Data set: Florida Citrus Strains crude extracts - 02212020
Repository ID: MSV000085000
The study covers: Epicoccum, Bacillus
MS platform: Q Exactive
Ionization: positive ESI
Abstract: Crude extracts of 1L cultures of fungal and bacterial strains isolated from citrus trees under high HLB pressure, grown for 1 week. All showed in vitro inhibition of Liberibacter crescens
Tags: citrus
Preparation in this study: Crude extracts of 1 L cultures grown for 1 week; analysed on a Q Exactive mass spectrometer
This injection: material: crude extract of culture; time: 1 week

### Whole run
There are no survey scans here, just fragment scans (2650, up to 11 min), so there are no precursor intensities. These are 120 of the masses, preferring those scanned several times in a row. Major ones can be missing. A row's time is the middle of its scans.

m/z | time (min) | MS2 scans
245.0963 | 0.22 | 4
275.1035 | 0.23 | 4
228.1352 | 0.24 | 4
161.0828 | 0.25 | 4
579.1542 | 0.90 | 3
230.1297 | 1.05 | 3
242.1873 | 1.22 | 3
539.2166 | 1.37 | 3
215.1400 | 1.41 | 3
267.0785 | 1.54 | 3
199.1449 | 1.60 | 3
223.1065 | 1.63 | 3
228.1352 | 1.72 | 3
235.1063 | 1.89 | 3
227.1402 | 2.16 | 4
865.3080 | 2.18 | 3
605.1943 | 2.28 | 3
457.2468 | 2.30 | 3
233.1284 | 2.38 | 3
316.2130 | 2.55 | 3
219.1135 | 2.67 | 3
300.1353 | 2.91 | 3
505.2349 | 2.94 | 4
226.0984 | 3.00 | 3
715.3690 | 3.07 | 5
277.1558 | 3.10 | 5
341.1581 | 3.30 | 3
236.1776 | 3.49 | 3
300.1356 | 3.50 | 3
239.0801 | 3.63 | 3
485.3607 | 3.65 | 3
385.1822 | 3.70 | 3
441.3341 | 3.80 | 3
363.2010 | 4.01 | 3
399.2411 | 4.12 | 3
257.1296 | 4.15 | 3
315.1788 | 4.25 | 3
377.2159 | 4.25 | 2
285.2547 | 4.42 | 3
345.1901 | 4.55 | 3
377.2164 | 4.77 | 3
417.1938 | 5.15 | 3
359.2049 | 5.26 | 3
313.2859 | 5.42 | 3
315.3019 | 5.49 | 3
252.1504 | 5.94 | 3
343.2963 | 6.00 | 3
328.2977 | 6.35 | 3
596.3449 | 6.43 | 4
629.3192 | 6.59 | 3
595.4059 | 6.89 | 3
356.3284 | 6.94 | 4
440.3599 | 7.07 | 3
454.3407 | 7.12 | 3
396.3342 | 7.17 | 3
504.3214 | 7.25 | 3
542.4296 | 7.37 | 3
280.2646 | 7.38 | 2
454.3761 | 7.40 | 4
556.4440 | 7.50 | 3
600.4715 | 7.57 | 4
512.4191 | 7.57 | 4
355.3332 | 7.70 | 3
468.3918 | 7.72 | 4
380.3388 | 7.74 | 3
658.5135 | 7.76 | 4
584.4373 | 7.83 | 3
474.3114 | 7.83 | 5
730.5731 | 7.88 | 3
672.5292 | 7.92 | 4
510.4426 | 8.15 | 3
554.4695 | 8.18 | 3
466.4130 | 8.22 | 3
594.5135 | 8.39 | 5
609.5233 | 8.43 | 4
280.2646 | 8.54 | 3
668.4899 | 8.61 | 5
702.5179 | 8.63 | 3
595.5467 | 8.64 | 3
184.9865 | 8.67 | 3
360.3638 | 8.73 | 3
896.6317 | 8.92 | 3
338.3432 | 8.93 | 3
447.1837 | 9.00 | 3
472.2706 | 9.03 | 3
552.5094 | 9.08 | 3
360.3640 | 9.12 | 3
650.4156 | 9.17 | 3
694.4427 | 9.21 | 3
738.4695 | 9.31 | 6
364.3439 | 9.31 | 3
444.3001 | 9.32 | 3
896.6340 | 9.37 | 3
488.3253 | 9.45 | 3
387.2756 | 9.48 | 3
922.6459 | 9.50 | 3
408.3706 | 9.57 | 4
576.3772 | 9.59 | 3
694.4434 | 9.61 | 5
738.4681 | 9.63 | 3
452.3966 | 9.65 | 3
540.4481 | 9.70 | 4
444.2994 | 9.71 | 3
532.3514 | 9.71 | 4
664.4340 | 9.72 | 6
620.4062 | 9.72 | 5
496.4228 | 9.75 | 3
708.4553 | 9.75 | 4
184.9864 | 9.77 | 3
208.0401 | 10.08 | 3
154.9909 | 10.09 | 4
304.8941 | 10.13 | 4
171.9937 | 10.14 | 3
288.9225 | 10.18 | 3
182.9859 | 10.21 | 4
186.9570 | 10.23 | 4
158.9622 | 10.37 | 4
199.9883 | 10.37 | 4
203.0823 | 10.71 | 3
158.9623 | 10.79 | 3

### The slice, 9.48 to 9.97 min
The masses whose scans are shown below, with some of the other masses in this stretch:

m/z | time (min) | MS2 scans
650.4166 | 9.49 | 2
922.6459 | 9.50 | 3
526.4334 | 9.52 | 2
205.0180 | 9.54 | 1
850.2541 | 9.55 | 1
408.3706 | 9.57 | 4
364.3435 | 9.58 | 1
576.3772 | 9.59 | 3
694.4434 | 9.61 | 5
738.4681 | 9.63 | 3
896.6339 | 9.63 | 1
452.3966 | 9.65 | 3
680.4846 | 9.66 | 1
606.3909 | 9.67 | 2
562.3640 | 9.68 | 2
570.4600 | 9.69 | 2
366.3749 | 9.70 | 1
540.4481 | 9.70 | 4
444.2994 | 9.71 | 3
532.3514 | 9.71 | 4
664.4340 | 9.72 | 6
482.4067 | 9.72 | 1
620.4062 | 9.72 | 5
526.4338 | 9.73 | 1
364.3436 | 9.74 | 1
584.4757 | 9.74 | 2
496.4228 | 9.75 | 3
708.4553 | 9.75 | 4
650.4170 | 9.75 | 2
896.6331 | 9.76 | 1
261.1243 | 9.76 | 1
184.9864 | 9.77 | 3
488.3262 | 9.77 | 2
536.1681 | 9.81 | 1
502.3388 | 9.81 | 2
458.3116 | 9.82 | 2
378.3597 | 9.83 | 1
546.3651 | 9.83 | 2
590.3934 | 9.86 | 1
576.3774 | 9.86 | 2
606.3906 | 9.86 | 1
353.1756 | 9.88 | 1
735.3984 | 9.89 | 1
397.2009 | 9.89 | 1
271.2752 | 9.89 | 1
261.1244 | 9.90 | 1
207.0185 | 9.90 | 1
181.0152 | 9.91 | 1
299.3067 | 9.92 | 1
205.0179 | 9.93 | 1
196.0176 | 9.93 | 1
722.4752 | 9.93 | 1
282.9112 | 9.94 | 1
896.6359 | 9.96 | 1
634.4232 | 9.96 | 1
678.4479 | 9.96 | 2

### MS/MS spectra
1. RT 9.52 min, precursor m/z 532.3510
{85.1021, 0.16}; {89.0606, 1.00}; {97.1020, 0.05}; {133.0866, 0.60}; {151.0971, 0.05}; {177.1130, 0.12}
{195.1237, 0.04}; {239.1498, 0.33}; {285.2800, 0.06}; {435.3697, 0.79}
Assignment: Tentatively CCCCCCCCCCCCCCOCCOCCOCCOCCOCCOS(=O)(=O)O or a related isomer (C24H50O9S, [M+NH4]+). Likely class: Organic sulfuric acids and derivatives.
Assigned peaks: 85.1021 C6H13+; 89.0606 C4H9O2+; 97.1020 C7H13+; 133.0866 C6H13O3+; 151.0971 C6H15O4+; 177.1130 C8H17O4+; 239.1498 C10H23O6+; 285.2800 C18H37O2+; 435.3697 C24H51O6+ (loss of H3NO3S)

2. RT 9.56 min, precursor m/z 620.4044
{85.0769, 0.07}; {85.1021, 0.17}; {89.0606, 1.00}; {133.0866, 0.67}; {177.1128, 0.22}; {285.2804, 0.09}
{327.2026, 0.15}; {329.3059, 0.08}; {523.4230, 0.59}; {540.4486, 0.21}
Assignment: [M+NH4]+ of C28H58O11S; probably CCCCCCCCCCCCCCOCCOCCOCCOCCOCCOCCOCCOS(=O)(=O)O or a near isomer. Likely class: Organic sulfuric acids and derivatives.
Assigned peaks: 85.1021 C6H13+; 89.0606 C4H9O2+; 133.0866 C6H13O3+; 177.1128 C8H17O4+; 285.2804 C18H37O2+; 327.2026 C14H31O8+; 329.3059 C20H41O3+; 523.4230 C28H59O8+ (loss of H3NO3S)

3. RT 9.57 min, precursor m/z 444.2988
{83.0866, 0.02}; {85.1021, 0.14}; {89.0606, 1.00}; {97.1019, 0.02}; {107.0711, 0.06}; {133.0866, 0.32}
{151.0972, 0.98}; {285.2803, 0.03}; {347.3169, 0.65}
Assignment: [M+NH4]+ of C20H42O7S; probably 2-[2-(2-tetradecoxyethoxy)ethoxy]ethyl hydrogen sulfate, CCCCCCCCCCCCCCOCCOCCOCCOS(=O)(=O)O or a near isomer. Likely class: Organic sulfuric acids and derivatives.
Assigned peaks: 85.1021 C6H13+; 89.0606 C4H9O2+; 107.0711 C4H11O3+; 133.0866 C6H13O3+; 151.0972 C6H15O4+; 347.3169 C20H43O4+ (loss of H3NO3S)

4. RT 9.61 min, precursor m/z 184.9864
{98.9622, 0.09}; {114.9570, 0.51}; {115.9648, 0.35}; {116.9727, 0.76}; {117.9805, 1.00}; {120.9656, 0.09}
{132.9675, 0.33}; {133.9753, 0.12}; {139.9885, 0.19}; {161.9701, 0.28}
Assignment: Reads as inorganic or metal-containing ion.

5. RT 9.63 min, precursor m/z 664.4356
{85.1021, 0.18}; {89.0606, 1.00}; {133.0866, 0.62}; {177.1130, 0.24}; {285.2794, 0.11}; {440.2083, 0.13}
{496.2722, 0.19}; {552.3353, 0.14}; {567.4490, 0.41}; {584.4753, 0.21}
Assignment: C30H66NO12S+; most likely C30H62O12S as [M+NH4]+. No structure assigned. Likely class: Organic sulfuric acids and derivatives.
Assigned peaks: 85.1021 C6H13+; 89.0606 C4H9O2+; 133.0866 C6H13O3+; 177.1130 C8H17O4+; 285.2794 C18H37O2+; 567.4490 C30H63O9+ (loss of H3NO3S)
Structure candidates for C30H62O12S [M+NH4]+, most likely first: CCCCCCCCCCCCCCOCCOCCOCCOCCOCCOCCOCCOCCOS(=O)(=O)O: 0.50; other: 0.50

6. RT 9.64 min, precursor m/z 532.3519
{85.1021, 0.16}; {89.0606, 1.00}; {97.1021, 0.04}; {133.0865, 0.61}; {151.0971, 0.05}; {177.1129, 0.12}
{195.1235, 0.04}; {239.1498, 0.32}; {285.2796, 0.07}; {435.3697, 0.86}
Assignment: Tentatively CCCCCCCCCCCCCCOCCOCCOCCOCCOCCOS(=O)(=O)O or a related isomer (C24H50O9S, [M+NH4]+). Likely class: Organic sulfuric acids and derivatives.
Assigned peaks: 85.1021 C6H13+; 89.0606 C4H9O2+; 133.0865 C6H13O3+; 151.0971 C6H15O4+; 177.1129 C8H17O4+; 239.1498 C10H23O6+; 285.2796 C18H37O2+; 435.3697 C24H51O6+ (loss of H3NO3S)

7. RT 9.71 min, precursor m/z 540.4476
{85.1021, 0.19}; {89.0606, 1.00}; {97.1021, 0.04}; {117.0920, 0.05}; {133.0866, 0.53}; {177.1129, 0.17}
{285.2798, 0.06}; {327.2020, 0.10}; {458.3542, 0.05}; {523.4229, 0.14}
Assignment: C28H62NO8+; most likely C28H58O8 as [M+NH4]+. No structure assigned. Likely class: Organooxygen compounds.
Assigned peaks: 85.1021 C6H13+; 97.1021 C7H13+; 117.0920 C6H13O2+; 285.2798 C18H37O2+; 327.2020 C14H31O8+; 523.4229 C28H59O8+ (loss of NH3)
Structure candidates for C28H58O8 [M+NH4]+, most likely first: CCCCCCCCCCCCCCOCCOCCOCCOCCOCCOCCOCCO: 0.50; other: 0.50

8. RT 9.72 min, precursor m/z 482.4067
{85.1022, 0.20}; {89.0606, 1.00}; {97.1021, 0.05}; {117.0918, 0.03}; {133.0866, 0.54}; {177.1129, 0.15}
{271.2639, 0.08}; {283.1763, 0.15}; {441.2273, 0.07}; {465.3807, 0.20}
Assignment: C25H56NO7+; most likely C25H52O7 as [M+NH4]+. No structure assigned. Likely class: Organooxygen compounds.
Assigned peaks: 85.1022 C6H13+; 97.1021 C7H13+; 283.1763 C12H27O7+; 465.3807 C25H53O7+ (loss of NH3)

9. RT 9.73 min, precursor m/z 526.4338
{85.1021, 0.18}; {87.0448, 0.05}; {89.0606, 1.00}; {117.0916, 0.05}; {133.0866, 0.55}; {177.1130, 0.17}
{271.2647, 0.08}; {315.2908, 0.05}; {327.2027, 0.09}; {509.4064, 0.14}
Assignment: C27H60NO8+; most likely C27H56O8 as [M+NH4]+. No structure assigned.
Assigned peaks: 85.1021 C6H13+; 87.0448 C4H7O2+; 117.0916 C6H13O2+; 271.2647 C17H35O2+; 327.2027 C14H31O8+; 509.4064 C27H57O8+ (loss of NH3)
Structure candidates for C27H56O8 [M+NH4]+, most likely first: CCCCCCCCCCCCCOCCOCCOCCOCCOCCOCCOCCO: 0.19; CCCCCCCCCCCC(C)OCCOCCOCCOCCOCCOCCOCCO (in silico): 0.10; other: 0.71

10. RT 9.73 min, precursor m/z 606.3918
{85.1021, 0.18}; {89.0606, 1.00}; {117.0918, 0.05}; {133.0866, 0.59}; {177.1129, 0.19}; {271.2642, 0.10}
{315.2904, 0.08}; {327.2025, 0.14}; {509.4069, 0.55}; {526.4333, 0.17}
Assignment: C27H60NO11S+; most likely C27H56O11S as [M+NH4]+. No structure assigned. Likely class: Organic sulfuric acids and derivatives.
Assigned peaks: 85.1021 C6H13+; 89.0606 C4H9O2+; 117.0918 C6H13O2+; 133.0866 C6H13O3+; 177.1129 C8H17O4+; 271.2642 C17H35O2+; 315.2904 C19H39O3+; 327.2025 C14H31O8+; 509.4069 C27H57O8+ (loss of H3NO3S)
Structure candidates for C27H56O11S [M+NH4]+, most likely first: CCCCCCCCCCCCCOCCOCCOCCOCCOCCOCCOCCOS(=O)(=O)O: 0.47; other: 0.53

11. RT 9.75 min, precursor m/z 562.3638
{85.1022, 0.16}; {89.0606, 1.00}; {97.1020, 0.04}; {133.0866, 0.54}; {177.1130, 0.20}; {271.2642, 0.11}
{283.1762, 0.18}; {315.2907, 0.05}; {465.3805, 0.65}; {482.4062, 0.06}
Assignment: C25H56NO10S+; most likely C25H52O10S as [M+NH4]+. No structure assigned. Likely class: Organic sulfuric acids and derivatives.
Assigned peaks: 85.1022 C6H13+; 89.0606 C4H9O2+; 97.1020 C7H13+; 133.0866 C6H13O3+; 177.1130 C8H17O4+; 271.2642 C17H35O2+; 283.1762 C12H27O7+; 315.2907 C19H39O3+; 465.3805 C25H53O7+ (loss of H3NO3S)
Structure candidates for C25H52O10S [M+NH4]+, most likely first: CCCCCCCCCCCCCOCCOCCOCCOCCOCCOCCOS(=O)(=O)O: 0.47; other: 0.53

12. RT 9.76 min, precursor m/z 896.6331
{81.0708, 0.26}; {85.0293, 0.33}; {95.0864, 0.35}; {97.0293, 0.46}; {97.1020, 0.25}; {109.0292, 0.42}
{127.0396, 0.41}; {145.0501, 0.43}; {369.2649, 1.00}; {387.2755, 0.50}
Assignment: C46H90NO15+; most likely C46H86O15 as [M+NH4]+. No structure assigned.
Assigned peaks: 81.0708 C6H9+; 85.0293 C4H5O2+; 95.0864 C7H11+; 97.0293 C5H5O2+; 97.1020 C7H13+; 109.0292 C6H5O2+; 127.0396 C6H7O3+; 145.0501 C6H9O4+; 369.2649 C21H37O5+; 387.2755 C21H39O6+

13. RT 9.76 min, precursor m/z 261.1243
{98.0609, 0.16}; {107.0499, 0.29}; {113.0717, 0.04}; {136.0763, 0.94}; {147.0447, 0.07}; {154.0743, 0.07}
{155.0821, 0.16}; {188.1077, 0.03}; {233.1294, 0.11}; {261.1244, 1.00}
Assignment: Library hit: cyclo(tyrosyl-prolyl); C14H16N2O3; [M+H]+; O=C1NC(Cc2ccc(O)cc2)C(=O)N2CCCC12. Stereochemistry is not determined. (Organic acids and derivatives / Carboxylic acids and derivatives).
Assigned peaks: 98.0609 C5H8NO+; 107.0499 C7H7O+ hydroxybenzyl; 113.0717 C5H9N2O+; 136.0763 C8H10NO+ tyrosine immonium; 147.0447 C9H7O2+; 155.0821 C7H11N2O2+ (*C1NC(=O)C2CCCN2C1=O); 188.1077 C12H14NO+ (loss of C2H3NO2); 233.1294 C13H17N2O2+ (loss of CO); 261.1244 precursor

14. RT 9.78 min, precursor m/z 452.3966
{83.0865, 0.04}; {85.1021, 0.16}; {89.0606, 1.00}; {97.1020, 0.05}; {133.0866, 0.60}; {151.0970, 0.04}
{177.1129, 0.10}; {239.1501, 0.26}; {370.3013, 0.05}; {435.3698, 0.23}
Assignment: C24H54NO6+; most likely C24H50O6 as [M+NH4]+. No structure assigned. Likely class: Organooxygen compounds.
Assigned peaks: 83.0865 C6H11+; 85.1021 C6H13+; 97.1020 C7H13+; 151.0970 C6H15O4+; 239.1501 C10H23O6+; 435.3698 C24H51O6+ (loss of NH3)
Structure candidates for C24H50O6 [M+NH4]+, most likely first: CCCCCCCCCCCCCCOCCOCCOCCOCCOCCO: 0.51; other: 0.49

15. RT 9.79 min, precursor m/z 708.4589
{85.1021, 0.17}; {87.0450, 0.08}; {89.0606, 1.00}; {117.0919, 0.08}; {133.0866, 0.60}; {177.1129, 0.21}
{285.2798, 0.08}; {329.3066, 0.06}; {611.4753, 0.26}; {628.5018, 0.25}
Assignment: C32H70NO13S+; most likely C32H66O13S as [M+NH4]+. No structure assigned. Likely class: Organic sulfuric acids and derivatives.
Assigned peaks: 85.1021 C6H13+; 87.0450 C4H7O2+; 89.0606 C4H9O2+; 117.0919 C6H13O2+; 133.0866 C6H13O3+; 177.1129 C8H17O4+; 285.2798 C18H37O2+; 329.3066 C20H41O3+; 611.4753 C32H67O10+ (loss of H3NO3S)
Structure candidates for C32H66O13S [M+NH4]+, most likely first: CCCCCCCCCCCCCCOCCOCCOCCOCCOCCOCCOCCOCCOCCOS(=O)(=O)O: 0.50; other: 0.50

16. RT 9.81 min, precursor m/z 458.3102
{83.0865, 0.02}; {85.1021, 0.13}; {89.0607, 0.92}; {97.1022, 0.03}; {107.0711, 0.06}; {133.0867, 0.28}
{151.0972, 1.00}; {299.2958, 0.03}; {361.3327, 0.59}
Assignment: Low-mass fragments fit 133.0867 C6H13O3+, 107.0711 C4H11O3+, 89.0607 C4H9O2+, 85.1021 C6H13+. Formula candidates: C22H45NNaO7+, score 0.28. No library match.

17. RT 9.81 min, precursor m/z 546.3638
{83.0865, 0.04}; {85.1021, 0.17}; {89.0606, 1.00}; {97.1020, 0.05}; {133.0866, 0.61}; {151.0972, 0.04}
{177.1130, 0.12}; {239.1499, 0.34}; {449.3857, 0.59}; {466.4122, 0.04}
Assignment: Low-mass fragments fit 133.0866 C6H13O3+, 89.0606 C4H9O2+, 85.1021 C6H13+. Formula: undetermined. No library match.

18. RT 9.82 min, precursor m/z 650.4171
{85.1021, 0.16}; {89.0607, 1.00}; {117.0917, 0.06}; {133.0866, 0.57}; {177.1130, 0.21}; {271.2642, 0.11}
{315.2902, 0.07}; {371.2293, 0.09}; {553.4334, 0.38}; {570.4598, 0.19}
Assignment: Tentatively CCCCCCCCCCCCCOCCOCCOCCOCCOCCOCCOCCOCCOS(=O)(=O)O or a related isomer (C29H60O12S, [M+NH4]+). Likely class: Organic sulfuric acids and derivatives.
Assigned peaks: 85.1021 C6H13+; 89.0607 C4H9O2+; 117.0917 C6H13O2+; 133.0866 C6H13O3+; 177.1130 C8H17O4+; 271.2642 C17H35O2+; 315.2902 C19H39O3+; 371.2293 C16H35O9+; 553.4334 C29H61O9+ (loss of H3NO3S)
Structure candidates for C29H60O12S [M+NH4]+, most likely first: CCCCCCCCCCCCCOCCOCCOCCOCCOCCOCCOCCOCCOS(=O)(=O)O: 0.40; other: 0.60

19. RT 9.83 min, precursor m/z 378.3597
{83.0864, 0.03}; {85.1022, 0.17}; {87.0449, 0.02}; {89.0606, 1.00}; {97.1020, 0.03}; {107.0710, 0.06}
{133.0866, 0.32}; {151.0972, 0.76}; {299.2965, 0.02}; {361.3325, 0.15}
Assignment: Tentatively 2-[2-(2-pentadecoxyethoxy)ethoxy]ethanol, CCCCCCCCCCCCCCCOCCOCCOCCO or a related isomer (C21H44O4, [M+NH4]+).
Assigned peaks: 85.1022 C6H13+; 107.0710 C4H11O3+; 151.0972 C6H15O4+; 361.3325 C21H45O4+ (loss of NH3)
Structure candidates for C21H44O4 [M+NH4]+, most likely first: 2-[2-(2-pentadecoxyethoxy)ethoxy]ethanol, CCCCCCCCCCCCCCCOCCOCCOCCO: 0.39; other: 0.61

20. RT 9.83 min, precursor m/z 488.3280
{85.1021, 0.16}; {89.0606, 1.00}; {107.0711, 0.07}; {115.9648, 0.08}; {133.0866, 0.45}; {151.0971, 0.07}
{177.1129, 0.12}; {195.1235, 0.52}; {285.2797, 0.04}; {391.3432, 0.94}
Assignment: [M+NH4]+ of C22H46O8S; probably CCCCCCCCCCCCCCOCCOCCOCCOCCOS(=O)(=O)O or a near isomer. Likely class: Organic sulfuric acids and derivatives.
Assigned peaks: 85.1021 C6H13+; 89.0606 C4H9O2+; 107.0711 C4H11O3+; 133.0866 C6H13O3+; 151.0971 C6H15O4+; 177.1129 C8H17O4+; 195.1235 C8H19O5+; 391.3432 C22H47O5+ (loss of H3NO3S)

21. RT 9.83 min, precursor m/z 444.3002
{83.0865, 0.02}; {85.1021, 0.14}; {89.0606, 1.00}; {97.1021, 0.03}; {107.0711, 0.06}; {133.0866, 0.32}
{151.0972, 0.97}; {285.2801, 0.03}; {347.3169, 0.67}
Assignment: [M+NH4]+ of C20H42O7S; probably 2-[2-(2-tetradecoxyethoxy)ethoxy]ethyl hydrogen sulfate, CCCCCCCCCCCCCCOCCOCCOCCOS(=O)(=O)O or a near isomer. Likely class: Organic sulfuric acids and derivatives.
Assigned peaks: 85.1021 C6H13+; 89.0606 C4H9O2+; 107.0711 C4H11O3+; 133.0866 C6H13O3+; 151.0972 C6H15O4+; 347.3169 C20H43O4+ (loss of H3NO3S)

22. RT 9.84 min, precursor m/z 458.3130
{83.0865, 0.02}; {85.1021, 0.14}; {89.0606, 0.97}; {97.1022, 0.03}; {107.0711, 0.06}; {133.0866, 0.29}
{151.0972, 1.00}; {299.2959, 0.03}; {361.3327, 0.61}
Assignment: Low-mass fragments fit 133.0866 C6H13O3+, 107.0711 C4H11O3+, 89.0606 C4H9O2+, 85.1021 C6H13+. Formula: undetermined. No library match.

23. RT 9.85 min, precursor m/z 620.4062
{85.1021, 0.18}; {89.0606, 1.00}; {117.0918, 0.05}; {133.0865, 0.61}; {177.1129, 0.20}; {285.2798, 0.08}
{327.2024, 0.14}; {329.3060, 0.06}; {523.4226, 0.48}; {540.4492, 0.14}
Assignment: [M+NH4]+ of C28H58O11S; probably CCCCCCCCCCCCCCOCCOCCOCCOCCOCCOCCOCCOS(=O)(=O)O or a near isomer. Likely class: Organic sulfuric acids and derivatives.
Assigned peaks: 85.1021 C6H13+; 89.0606 C4H9O2+; 117.0918 C6H13O2+; 133.0865 C6H13O3+; 177.1129 C8H17O4+; 285.2798 C18H37O2+; 327.2024 C14H31O8+; 329.3060 C20H41O3+; 523.4226 C28H59O8+ (loss of H3NO3S)

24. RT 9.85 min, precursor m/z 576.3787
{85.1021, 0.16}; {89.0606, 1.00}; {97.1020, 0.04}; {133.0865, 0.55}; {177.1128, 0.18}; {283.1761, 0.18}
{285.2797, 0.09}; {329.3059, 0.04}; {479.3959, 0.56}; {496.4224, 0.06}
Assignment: Tentatively CCCCCCCCCCCCCCOCCOCCOCCOCCOCCOCCOS(=O)(=O)O or a related isomer (C26H54O10S, [M+NH4]+).
Assigned peaks: 85.1021 C6H13+; 89.0606 C4H9O2+; 97.1020 C7H13+; 133.0865 C6H13O3+; 177.1128 C8H17O4+; 283.1761 C12H27O7+; 285.2797 C18H37O2+; 479.3959 C26H55O7+ (loss of H3NO3S)

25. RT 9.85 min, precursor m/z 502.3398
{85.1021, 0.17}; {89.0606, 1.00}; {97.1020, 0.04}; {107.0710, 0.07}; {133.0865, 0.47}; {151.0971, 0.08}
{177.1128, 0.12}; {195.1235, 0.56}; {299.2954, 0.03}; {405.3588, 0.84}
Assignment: Tentatively CCCCCCCCCCCCCCCOCCOCCOCCOCCOS(=O)(=O)O or a related isomer (C23H48O8S, [M+NH4]+). Likely class: Organic sulfuric acids and derivatives.
Assigned peaks: 85.1021 C6H13+; 89.0606 C4H9O2+; 107.0710 C4H11O3+; 133.0865 C6H13O3+; 151.0971 C6H15O4+; 177.1128 C8H17O4+; 195.1235 C8H19O5+; 405.3588 C23H49O5+ (loss of H3NO3S)

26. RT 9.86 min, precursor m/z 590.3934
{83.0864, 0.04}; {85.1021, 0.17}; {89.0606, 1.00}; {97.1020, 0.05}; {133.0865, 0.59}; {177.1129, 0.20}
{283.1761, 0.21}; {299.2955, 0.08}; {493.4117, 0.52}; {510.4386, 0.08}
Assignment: Ion formula probably C27H60NO10S+.
Assigned peaks: 85.1021 C6H13+; 89.0606 C4H9O2+; 97.1020 C7H13+; 133.0865 C6H13O3+; 177.1129 C8H17O4+; 283.1761 C12H27O7+; 299.2955 C19H39O2+; 493.4117 C27H57O7+ (loss of H3NO3S)
Structure candidates for C27H56O10S [M+NH4]+, most likely first: CCCCCCCCCCCCCCCOCCOCCOCCOCCOCCOCCOS(=O)(=O)O: 0.49; other: 0.51

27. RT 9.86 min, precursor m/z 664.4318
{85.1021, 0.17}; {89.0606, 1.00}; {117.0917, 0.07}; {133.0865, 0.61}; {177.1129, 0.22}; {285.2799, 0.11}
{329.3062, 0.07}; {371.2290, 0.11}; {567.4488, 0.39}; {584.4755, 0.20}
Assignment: Tentatively CCCCCCCCCCCCCCOCCOCCOCCOCCOCCOCCOCCOCCOS(=O)(=O)O or a related isomer (C30H62O12S, [M+NH4]+). Likely class: Organic sulfuric acids and derivatives.
Assigned peaks: 85.1021 C6H13+; 89.0606 C4H9O2+; 117.0917 C6H13O2+; 133.0865 C6H13O3+; 177.1129 C8H17O4+; 285.2799 C18H37O2+; 329.3062 C20H41O3+; 371.2290 C16H35O9+; 567.4488 C30H63O9+ (loss of H3NO3S)

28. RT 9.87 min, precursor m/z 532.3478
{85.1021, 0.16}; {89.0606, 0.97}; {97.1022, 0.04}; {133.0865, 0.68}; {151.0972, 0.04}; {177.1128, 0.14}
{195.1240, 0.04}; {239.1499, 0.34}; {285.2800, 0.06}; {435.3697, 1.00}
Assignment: Low-mass fragments fit 133.0865 C6H13O3+, 89.0606 C4H9O2+, 85.1021 C6H13+. Formula candidates: C25H51NNaO9+, score 0.30. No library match.

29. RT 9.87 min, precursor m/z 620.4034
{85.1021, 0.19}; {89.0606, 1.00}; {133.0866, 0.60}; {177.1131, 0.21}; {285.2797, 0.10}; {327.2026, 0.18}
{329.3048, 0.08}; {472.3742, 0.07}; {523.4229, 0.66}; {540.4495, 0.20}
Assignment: [M+NH4]+ of C28H58O11S; probably CCCCCCCCCCCCCCOCCOCCOCCOCCOCCOCCOCCOS(=O)(=O)O or a near isomer. Likely class: Organic sulfuric acids and derivatives.
Assigned peaks: 85.1021 C6H13+; 89.0606 C4H9O2+; 133.0866 C6H13O3+; 177.1131 C8H17O4+; 285.2797 C18H37O2+; 327.2026 C14H31O8+; 523.4229 C28H59O8+ (loss of H3NO3S)

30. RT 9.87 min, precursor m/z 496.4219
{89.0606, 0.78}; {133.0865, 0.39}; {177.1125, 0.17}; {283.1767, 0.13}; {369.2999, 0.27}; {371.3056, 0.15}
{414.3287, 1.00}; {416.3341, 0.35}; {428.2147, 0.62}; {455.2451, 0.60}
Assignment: Ion formula probably C26H58NO7+.

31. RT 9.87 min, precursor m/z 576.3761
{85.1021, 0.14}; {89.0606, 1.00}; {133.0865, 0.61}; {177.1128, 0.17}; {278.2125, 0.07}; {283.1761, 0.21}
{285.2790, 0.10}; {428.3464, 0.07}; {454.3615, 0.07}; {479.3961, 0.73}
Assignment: Low-mass fragments fit 133.0865 C6H13O3+, 89.0606 C4H9O2+, 85.1021 C6H13+. Formula: undetermined. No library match.

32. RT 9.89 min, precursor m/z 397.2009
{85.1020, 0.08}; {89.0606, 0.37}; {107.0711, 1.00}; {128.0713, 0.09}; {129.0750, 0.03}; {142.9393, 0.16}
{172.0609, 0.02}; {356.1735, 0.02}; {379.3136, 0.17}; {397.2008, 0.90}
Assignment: Low-mass fragments fit 128.0713 C6H10NO2+, 107.0711 C4H11O3+, 89.0606 C4H9O2+, 85.1020 C6H13+. Formula: undetermined. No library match.

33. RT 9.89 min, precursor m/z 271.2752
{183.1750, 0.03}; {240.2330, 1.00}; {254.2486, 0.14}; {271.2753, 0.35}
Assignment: C16H35N2O+; most likely C16H34N2O as [M+H]+. No structure assigned.
Assigned peaks: 240.2330 C15H30NO+ (loss of CH5N); 254.2486 C16H32NO+ (loss of NH3); 271.2753 precursor
Structure candidates for C16H34N2O [M+H]+, most likely first: N-[3-(methylamino)propyl]dodecanamide, CCCCCCCCCCCC(=O)NCCCNC: 0.39; other: 0.61

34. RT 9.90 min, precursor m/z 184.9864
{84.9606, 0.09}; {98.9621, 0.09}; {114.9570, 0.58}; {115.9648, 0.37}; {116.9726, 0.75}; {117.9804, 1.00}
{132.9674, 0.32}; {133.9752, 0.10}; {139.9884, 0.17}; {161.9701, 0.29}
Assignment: Reads as inorganic or metal-containing ion.

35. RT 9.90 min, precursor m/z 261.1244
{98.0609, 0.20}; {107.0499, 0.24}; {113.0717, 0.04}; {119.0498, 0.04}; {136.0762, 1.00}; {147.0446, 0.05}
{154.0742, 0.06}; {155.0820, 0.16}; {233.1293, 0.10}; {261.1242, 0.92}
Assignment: C14H16N2O3, seen as [M+H]+. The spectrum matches cyclo(tyrosyl-prolyl), O=C1NC(Cc2ccc(O)cc2)C(=O)N2CCCC12 (MSI level 2). No standard was run, so an isomer is possible.
Assigned peaks: 98.0609 C5H8NO+; 107.0499 C7H7O+ hydroxybenzyl; 113.0717 C5H9N2O+; 119.0498 C8H7O+; 136.0762 C8H10NO+ tyrosine immonium; 147.0446 C9H7O2+; 155.0820 C7H11N2O2+ (*C1NC(=O)C2CCCN2C1=O); 233.1293 C13H17N2O2+ (loss of CO); 261.1242 precursor

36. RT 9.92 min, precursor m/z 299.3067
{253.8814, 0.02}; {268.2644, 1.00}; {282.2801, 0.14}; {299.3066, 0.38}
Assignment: Tentatively N-[3-(methylamino)propyl]tetradecanamide, CCCCCCCCCCCCCC(=O)NCCCNC or a related isomer (C18H38N2O, [M+H]+).
Assigned peaks: 268.2644 C17H34NO+ (loss of CH5N); 282.2801 C18H36NO+ (loss of NH3); 299.3066 precursor
Structure candidates for C18H38N2O [M+H]+, most likely first: N-[3-(methylamino)propyl]tetradecanamide, CCCCCCCCCCCCCC(=O)NCCCNC: 0.38; other: 0.62

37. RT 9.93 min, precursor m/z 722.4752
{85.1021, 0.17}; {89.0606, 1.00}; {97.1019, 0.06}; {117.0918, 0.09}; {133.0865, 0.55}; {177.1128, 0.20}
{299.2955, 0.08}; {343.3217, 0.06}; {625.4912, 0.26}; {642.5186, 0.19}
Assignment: Mass differences fit SO3 to 642.5186. Low-mass fragments fit 133.0865 C6H13O3+, 117.0918 C6H13O2+, 97.1019 C7H13+, 89.0606 C4H9O2+, 85.1021 C6H13+. Formula: undetermined. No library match.

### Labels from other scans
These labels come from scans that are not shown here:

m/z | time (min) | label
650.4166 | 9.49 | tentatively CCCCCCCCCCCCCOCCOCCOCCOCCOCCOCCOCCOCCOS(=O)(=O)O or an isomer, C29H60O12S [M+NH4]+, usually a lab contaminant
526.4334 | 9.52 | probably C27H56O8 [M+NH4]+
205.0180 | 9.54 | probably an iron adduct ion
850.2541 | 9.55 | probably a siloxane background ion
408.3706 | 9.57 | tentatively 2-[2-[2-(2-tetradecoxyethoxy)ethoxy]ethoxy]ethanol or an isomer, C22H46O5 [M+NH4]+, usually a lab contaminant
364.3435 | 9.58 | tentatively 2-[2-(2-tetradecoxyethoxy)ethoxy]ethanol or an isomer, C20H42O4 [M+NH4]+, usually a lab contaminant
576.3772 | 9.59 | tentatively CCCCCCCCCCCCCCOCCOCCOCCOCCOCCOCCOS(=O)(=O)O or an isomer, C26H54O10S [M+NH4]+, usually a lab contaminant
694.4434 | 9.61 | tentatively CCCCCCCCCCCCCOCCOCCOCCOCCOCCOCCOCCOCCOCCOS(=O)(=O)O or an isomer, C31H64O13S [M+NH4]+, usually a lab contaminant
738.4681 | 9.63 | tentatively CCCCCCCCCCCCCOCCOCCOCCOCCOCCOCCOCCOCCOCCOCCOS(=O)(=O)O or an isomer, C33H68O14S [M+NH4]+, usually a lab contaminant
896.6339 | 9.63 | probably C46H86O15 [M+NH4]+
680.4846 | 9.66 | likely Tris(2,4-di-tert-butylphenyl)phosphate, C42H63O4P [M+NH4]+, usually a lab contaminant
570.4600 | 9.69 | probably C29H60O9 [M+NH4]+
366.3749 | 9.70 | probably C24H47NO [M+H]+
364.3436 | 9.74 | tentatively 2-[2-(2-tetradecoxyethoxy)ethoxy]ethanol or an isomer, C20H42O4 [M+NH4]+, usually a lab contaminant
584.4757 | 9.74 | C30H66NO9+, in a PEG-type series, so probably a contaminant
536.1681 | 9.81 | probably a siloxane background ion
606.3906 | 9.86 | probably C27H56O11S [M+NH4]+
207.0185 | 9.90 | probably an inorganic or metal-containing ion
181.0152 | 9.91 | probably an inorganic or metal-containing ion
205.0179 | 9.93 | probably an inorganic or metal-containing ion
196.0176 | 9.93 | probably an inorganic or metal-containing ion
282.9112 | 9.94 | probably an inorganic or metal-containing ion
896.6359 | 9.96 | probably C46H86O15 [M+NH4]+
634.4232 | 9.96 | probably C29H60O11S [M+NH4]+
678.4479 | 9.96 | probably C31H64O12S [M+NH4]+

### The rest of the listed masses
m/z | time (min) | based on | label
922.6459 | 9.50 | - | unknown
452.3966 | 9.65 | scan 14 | probably C24H50O6 [M+NH4]+, in a PEG-type series, so probably a contaminant
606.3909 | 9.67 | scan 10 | probably C27H56O11S [M+NH4]+
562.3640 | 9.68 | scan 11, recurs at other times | probably C25H52O10S [M+NH4]+ (perhaps background, or a peak's tail)
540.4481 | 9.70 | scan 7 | probably C28H58O8 [M+NH4]+, in a PEG-type series, so probably a contaminant
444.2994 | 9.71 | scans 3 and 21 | likely 2-[2-(2-tetradecoxyethoxy)ethoxy]ethyl hydrogen sulfate or an isomer, C20H42O7S [M+NH4]+, usually a lab contaminant
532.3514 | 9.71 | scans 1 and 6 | tentatively CCCCCCCCCCCCCCOCCOCCOCCOCCOCCOS(=O)(=O)O or an isomer, C24H50O9S [M+NH4]+, usually a lab contaminant
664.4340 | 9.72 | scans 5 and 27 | tentatively CCCCCCCCCCCCCCOCCOCCOCCOCCOCCOCCOCCOCCOS(=O)(=O)O or an isomer, C30H62O12S [M+NH4]+, usually a lab contaminant
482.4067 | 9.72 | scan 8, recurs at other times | probably C25H52O7 [M+NH4]+ (perhaps background, or a peak's tail)
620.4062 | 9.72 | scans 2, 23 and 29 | likely CCCCCCCCCCCCCCOCCOCCOCCOCCOCCOCCOCCOS(=O)(=O)O or an isomer, C28H58O11S [M+NH4]+, usually a lab contaminant
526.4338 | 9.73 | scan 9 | probably C27H56O8 [M+NH4]+
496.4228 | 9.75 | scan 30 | tentatively C26H58NO7+, in a PEG-type series, so probably a contaminant
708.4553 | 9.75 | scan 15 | probably C32H66O13S [M+NH4]+
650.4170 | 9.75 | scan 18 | tentatively CCCCCCCCCCCCCOCCOCCOCCOCCOCCOCCOCCOCCOS(=O)(=O)O or an isomer, C29H60O12S [M+NH4]+, usually a lab contaminant
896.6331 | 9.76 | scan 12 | probably C46H86O15 [M+NH4]+
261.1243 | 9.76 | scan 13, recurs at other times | putatively cyclo(tyrosyl-prolyl), C14H16N2O3 [M+H]+ (perhaps background, or a peak's tail)
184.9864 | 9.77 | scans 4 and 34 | probably an inorganic or metal-containing ion
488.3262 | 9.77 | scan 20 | likely CCCCCCCCCCCCCCOCCOCCOCCOCCOS(=O)(=O)O or an isomer, C22H46O8S [M+NH4]+, usually a lab contaminant
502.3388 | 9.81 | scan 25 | tentatively CCCCCCCCCCCCCCCOCCOCCOCCOCCOS(=O)(=O)O or an isomer, C23H48O8S [M+NH4]+, usually a lab contaminant
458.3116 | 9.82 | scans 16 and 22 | unknown
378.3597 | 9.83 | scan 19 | tentatively 2-[2-(2-pentadecoxyethoxy)ethoxy]ethanol or an isomer, C21H44O4 [M+NH4]+, usually a lab contaminant
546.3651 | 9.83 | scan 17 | unknown
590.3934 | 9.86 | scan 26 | tentatively C27H60NO10S+
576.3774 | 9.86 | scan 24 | tentatively CCCCCCCCCCCCCCOCCOCCOCCOCCOCCOCCOS(=O)(=O)O or an isomer, C26H54O10S [M+NH4]+, usually a lab contaminant
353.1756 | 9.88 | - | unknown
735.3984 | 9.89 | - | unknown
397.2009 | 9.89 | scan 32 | unknown
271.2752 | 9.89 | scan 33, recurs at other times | probably C16H34N2O [M+H]+ (perhaps background, or a peak's tail)
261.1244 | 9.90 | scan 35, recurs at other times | putatively cyclo(tyrosyl-prolyl), C14H16N2O3 [M+H]+ (perhaps background, or a peak's tail)
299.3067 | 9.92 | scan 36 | tentatively N-[3-(methylamino)propyl]tetradecanamide or an isomer, C18H38N2O [M+H]+, usually a lab contaminant
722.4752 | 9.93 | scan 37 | unknown